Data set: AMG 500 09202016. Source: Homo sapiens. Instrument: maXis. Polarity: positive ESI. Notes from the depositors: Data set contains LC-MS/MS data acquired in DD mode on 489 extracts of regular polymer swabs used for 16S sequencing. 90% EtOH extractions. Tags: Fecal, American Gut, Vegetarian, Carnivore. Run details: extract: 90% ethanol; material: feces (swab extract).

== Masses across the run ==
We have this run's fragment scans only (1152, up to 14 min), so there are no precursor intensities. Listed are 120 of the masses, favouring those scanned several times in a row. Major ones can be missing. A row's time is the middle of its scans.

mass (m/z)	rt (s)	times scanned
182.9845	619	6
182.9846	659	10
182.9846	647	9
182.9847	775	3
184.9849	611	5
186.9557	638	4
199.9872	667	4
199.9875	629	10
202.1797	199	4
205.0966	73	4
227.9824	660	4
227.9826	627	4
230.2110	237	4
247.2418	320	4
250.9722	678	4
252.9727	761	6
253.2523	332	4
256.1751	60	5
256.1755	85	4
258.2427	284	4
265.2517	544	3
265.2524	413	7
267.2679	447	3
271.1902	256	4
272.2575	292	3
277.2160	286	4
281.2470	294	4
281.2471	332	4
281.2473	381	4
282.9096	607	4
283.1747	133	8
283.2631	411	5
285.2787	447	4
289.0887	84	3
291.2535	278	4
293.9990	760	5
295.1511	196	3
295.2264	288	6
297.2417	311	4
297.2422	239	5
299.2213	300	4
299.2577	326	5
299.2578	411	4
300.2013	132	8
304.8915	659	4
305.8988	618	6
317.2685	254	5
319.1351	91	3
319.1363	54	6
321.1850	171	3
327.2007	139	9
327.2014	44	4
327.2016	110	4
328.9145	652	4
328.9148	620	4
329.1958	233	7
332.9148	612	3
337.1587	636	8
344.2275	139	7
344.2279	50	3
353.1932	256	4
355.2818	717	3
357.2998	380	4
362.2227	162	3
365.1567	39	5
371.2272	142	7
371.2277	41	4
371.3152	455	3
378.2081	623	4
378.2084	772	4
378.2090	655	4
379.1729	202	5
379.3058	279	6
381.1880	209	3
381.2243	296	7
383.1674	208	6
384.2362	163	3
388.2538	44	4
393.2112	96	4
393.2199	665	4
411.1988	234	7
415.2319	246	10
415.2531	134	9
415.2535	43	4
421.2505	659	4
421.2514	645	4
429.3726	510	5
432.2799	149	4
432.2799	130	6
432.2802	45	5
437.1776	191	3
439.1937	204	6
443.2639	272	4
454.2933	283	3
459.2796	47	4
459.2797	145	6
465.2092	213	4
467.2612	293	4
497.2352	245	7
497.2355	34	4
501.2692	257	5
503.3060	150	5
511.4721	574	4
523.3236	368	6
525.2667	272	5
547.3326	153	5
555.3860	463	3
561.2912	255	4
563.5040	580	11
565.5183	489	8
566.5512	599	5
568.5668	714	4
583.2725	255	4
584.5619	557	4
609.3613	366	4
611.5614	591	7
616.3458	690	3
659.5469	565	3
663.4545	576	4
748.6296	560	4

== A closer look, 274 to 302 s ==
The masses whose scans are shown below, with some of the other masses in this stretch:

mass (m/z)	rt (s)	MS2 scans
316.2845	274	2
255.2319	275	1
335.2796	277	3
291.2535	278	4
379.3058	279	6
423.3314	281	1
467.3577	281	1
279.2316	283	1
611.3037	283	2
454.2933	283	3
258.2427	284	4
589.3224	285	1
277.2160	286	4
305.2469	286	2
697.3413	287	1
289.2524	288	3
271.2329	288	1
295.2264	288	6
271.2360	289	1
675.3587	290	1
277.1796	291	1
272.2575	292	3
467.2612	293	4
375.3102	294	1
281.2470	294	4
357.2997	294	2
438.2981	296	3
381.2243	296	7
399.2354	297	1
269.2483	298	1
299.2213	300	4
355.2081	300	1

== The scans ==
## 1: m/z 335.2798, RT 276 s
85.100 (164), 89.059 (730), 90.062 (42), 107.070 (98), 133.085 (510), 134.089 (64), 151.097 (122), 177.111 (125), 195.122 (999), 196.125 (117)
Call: Composition C18H39O5+; not identified further. Likely class: Organooxygen compounds.
Peak formulas, by exact mass:
- 107.070 C4H11O3+
- 85.100 C6H13+

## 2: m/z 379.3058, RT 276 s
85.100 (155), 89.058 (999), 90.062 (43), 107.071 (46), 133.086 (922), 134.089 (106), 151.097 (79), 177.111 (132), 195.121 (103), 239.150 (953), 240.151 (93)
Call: Ion C20H43O6+, likely [M+H]+ of C20H42O6; structure open. A better scan would help confirm this.
Peak formulas, by exact mass:
- 195.121 C8H19O5+
- 177.111 C8H17O4+
- 133.086 C6H13O3+
- 89.058 C4H9O2+
- 85.100 C6H13+
Structure candidates for C20H42O6 [M+H]+, most likely first:
- 0.28 2-[2-[2-[2-(2-decoxyethoxy)ethoxy]ethoxy]ethoxy]ethanol, CCCCCCCCCCOCCOCCOCCOCCOCCO
- 0.05 CCCCCCC(C)CCOCCOCCOCCOCCOCCO
- 0.04 CCCC(C)CCCCCOCCOCCOCCOCCOCCO
- 0.04 CCCCCCCC(C)COCCOCCOCCOCCOCCO
- 0.03 CC(C)CCCCCCCOCCOCCOCCOCCOCCO
- 0.56 not listed

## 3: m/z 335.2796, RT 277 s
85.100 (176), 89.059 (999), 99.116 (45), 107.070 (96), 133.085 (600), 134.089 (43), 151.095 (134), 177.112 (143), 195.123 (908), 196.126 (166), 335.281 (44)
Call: Tentatively 2-[2-[2-(2-decoxyethoxy)ethoxy]ethoxy]ethanol, CCCCCCCCCCOCCOCCOCCOCCO or a related isomer (C18H38O5, [M+H]+). Likely class: Organooxygen compounds.
Peak formulas, by exact mass:
- 151.095 C6H15O4+
- 107.070 C4H11O3+
- 99.116 C7H15+
- 85.100 C6H13+

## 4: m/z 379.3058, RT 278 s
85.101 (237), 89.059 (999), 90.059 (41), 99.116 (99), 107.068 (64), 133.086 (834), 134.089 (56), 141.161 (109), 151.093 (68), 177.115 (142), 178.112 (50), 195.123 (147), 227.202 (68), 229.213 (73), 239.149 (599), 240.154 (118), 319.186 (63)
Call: Ion C20H43O6+, likely [M+H]+ of C20H42O6; structure open. A better scan would help confirm this.
Peak formulas, by exact mass:
- 133.086 C6H13O3+
- 99.116 C7H15+
- 89.059 C4H9O2+
- 85.101 C6H13+
Structure candidates for C20H42O6 [M+H]+, most likely first:
- 0.28 2-[2-[2-[2-(2-decoxyethoxy)ethoxy]ethoxy]ethoxy]ethanol, CCCCCCCCCCOCCOCCOCCOCCOCCO
- 0.05 CCCCCCC(C)CCOCCOCCOCCOCCOCCO
- 0.04 CCCC(C)CCCCCOCCOCCOCCOCCOCCO
- 0.04 CCCCCCCC(C)COCCOCCOCCOCCOCCO
- 0.03 CC(C)CCCCCCCOCCOCCOCCOCCOCCO
- 0.56 not listed

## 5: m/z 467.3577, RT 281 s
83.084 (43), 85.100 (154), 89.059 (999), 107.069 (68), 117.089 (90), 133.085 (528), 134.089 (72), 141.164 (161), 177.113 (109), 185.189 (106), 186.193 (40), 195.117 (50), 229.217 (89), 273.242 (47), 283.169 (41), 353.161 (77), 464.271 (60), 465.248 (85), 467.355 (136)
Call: Ranked ion formulas (unconfirmed): C24H51O8+ 0.31. By mass alone: 133.085 C6H13O3+, 107.069 C4H11O3+, 89.059 C4H9O2+. Often a marker: 133.085 (polyethylene glycol unit), 89.059 (polyethylene glycol unit); isomers are possible.

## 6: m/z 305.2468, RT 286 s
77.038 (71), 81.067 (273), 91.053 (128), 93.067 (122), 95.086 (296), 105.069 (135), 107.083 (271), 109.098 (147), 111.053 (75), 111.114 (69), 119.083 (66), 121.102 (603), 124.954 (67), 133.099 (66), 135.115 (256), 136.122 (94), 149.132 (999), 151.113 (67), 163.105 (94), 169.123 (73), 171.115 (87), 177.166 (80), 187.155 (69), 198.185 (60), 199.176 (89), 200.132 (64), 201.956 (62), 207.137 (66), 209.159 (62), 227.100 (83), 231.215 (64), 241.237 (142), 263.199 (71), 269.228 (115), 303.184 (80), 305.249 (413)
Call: Composition C20H33O2+; not identified further.
Peak formulas, by exact mass:
- 305.249 C20H33O2+ (precursor)
- 263.199 C17H27O2+
- 207.137 C13H19O2+
- 149.132 C11H17+
- 135.115 C10H15+
- 105.069 C8H9+
- 95.086 C7H11+
- 91.053 C7H7+
- 77.038 C6H5+
Structure candidates for C20H32O2 [M+H]+, most likely first:
- 0.07 Methandriol, CC12CCC(O)CC1=CCC1C2CCC2(C)C1CCC2(C)O
- 0.93 not listed

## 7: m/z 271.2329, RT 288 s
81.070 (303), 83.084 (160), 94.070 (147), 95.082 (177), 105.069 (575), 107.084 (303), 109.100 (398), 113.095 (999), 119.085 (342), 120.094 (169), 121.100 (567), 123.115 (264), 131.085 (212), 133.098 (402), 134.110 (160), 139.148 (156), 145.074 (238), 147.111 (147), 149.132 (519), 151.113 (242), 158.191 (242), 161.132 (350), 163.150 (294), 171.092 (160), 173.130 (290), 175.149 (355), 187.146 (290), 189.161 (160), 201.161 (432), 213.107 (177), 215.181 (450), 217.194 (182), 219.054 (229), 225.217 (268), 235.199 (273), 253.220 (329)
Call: Unassigned.

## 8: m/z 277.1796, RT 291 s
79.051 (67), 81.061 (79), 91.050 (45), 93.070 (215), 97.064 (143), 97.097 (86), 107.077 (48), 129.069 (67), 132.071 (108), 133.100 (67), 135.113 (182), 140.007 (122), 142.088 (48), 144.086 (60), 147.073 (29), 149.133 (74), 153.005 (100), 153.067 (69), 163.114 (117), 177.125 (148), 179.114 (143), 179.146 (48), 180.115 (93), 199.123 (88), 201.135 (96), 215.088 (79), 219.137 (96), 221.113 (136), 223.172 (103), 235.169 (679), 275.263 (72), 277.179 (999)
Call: Ion formula probably C17H25O3+.

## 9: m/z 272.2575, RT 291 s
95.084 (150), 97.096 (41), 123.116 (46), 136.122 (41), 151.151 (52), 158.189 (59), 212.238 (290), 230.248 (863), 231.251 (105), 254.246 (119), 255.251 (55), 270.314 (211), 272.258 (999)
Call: Mass differences fit H2O to 254.246. By mass alone: 158.189 C10H24N+.

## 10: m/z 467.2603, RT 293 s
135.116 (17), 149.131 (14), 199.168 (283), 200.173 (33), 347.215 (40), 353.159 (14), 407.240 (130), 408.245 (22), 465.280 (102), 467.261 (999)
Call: Ion C23H40NaO8+, likely [M+Na]+ of C23H40O8; structure open.
Peak formulas, by exact mass:
- 467.261 C23H40NaO8+ (precursor)
- 199.168 C12H23O2+
- 149.131 C11H17+
- 135.116 C10H15+

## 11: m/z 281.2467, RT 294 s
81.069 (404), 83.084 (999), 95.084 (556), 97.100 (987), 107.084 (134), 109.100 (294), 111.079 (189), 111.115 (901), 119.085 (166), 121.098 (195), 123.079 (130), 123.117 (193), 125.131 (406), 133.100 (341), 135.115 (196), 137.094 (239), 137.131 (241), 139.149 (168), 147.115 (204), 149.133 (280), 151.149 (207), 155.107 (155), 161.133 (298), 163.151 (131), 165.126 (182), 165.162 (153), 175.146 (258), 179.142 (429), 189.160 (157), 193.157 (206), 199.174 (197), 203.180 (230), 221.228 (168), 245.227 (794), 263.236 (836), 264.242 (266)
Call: Ion C18H33O2+, likely [M+H]+ of C18H32O2; structure open.

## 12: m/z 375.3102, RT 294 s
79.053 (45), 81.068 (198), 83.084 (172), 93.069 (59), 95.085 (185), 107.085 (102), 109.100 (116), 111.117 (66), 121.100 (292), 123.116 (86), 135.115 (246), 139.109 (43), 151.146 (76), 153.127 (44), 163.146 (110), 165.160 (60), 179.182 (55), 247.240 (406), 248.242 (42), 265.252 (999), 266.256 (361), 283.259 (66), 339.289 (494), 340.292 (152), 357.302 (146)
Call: Composition C21H43O5+; not identified further. This ion alone may not settle the call.

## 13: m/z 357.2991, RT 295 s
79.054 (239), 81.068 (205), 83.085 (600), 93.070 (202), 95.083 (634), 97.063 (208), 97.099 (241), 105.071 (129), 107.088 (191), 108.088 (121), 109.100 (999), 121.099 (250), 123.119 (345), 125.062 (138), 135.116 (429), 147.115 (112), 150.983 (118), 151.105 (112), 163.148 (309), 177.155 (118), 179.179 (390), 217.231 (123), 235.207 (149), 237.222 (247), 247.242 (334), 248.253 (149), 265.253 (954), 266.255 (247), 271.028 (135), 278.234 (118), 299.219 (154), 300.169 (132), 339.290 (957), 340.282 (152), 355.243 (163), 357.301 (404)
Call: Ion C21H41O4+, likely [M+H]+ of C21H40O4; structure open.

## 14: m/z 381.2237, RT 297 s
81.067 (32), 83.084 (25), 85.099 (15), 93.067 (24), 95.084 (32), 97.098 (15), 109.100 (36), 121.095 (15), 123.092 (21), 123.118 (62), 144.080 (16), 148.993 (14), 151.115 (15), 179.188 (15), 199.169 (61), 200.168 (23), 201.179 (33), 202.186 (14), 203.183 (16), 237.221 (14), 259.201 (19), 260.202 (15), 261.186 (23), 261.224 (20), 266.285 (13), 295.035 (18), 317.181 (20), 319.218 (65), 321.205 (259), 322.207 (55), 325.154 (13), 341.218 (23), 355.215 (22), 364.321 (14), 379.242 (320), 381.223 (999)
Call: Composition C19H34NaO6+; not identified further. A better scan would help confirm this.

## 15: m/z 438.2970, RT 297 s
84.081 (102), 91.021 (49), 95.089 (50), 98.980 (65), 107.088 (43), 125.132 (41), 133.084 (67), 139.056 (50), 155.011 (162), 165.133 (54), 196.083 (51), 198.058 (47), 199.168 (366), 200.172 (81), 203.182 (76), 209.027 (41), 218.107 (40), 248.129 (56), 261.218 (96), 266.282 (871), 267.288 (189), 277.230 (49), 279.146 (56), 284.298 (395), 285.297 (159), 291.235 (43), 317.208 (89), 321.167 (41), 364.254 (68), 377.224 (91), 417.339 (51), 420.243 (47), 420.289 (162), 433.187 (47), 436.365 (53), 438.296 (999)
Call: A weak lead: LPE O-16:1, C21H44NO6P, [M+H]+.
Peak formulas, by exact mass:
- 438.296 C21H45NO6P+ (precursor)
- 266.282 C18H36N+
- 261.218 C18H29O+
- 199.168 C12H23O2+
- 125.132 C9H17+
- 84.081 C5H10N+

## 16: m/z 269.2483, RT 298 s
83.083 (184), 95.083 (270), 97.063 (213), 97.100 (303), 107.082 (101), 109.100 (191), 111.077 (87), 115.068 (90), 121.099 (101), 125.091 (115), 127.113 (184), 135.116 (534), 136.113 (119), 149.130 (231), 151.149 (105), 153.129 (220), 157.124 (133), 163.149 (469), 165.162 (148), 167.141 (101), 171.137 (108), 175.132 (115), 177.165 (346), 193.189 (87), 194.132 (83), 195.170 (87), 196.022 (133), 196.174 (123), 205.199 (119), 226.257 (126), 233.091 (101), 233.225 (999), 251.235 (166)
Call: Ion formula probably C17H33O2+. Much of the strong signal is not assigned to this ion.

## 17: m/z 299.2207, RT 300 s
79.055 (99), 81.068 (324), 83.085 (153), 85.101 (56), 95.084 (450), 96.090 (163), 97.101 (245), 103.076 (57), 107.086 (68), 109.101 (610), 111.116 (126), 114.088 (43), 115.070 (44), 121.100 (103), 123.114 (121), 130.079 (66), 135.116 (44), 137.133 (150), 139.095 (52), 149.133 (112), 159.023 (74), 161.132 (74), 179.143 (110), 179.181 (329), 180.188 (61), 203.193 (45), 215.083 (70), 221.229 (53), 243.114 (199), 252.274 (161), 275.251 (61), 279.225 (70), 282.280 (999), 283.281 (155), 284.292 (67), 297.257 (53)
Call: Composition C17H31O4+; not identified further. A better scan would help confirm this.

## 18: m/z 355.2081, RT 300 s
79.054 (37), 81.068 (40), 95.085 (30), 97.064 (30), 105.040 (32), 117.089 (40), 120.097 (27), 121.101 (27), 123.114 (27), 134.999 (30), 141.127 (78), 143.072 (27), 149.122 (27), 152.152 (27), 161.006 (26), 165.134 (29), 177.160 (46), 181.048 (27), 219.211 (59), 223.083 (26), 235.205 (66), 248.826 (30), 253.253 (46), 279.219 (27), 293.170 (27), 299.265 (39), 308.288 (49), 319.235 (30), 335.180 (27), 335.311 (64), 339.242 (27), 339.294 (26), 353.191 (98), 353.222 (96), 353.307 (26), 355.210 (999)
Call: By mass alone: 141.127 C9H17O+, 121.101 C9H13+, 97.064 C6H9O+, 95.085 C7H11+, 79.054 C6H7+.

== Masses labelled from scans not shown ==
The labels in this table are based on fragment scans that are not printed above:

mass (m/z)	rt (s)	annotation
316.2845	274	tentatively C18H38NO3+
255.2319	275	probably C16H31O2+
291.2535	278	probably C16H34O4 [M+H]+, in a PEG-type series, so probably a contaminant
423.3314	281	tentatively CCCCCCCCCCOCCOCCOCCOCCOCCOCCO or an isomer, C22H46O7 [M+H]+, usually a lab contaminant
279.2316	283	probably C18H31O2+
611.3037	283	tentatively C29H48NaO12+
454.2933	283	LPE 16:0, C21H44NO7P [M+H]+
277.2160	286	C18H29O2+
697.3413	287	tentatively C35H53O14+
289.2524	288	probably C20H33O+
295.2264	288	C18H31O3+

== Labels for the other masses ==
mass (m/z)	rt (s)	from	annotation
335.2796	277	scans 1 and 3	tentatively 2-[2-[2-(2-decoxyethoxy)ethoxy]ethoxy]ethanol or an isomer, C18H38O5 [M+H]+, usually a lab contaminant
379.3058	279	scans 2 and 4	probably C20H42O6 [M+H]+, in a PEG-type series, so probably a contaminant
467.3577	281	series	probably an ethoxylated polymer, one of a series with steps of C2H4O
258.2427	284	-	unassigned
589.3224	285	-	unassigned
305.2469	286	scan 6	C20H33O2+
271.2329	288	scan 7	unassigned
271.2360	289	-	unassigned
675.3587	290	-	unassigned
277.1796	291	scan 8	tentatively C17H25O3+
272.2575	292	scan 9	unassigned
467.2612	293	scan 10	probably C23H40O8 [M+Na]+
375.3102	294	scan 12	probably C21H43O5+
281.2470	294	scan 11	probably C18H32O2 [M+H]+
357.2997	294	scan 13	probably C21H40O4 [M+H]+
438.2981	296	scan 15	tentatively LPE O-16:1, C21H44NO6P [M+H]+
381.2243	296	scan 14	probably C19H34NaO6+
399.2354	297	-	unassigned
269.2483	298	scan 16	tentatively C17H33O2+ (the spectrum may be mixed)
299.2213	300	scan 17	probably C17H31O4+
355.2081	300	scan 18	unassigned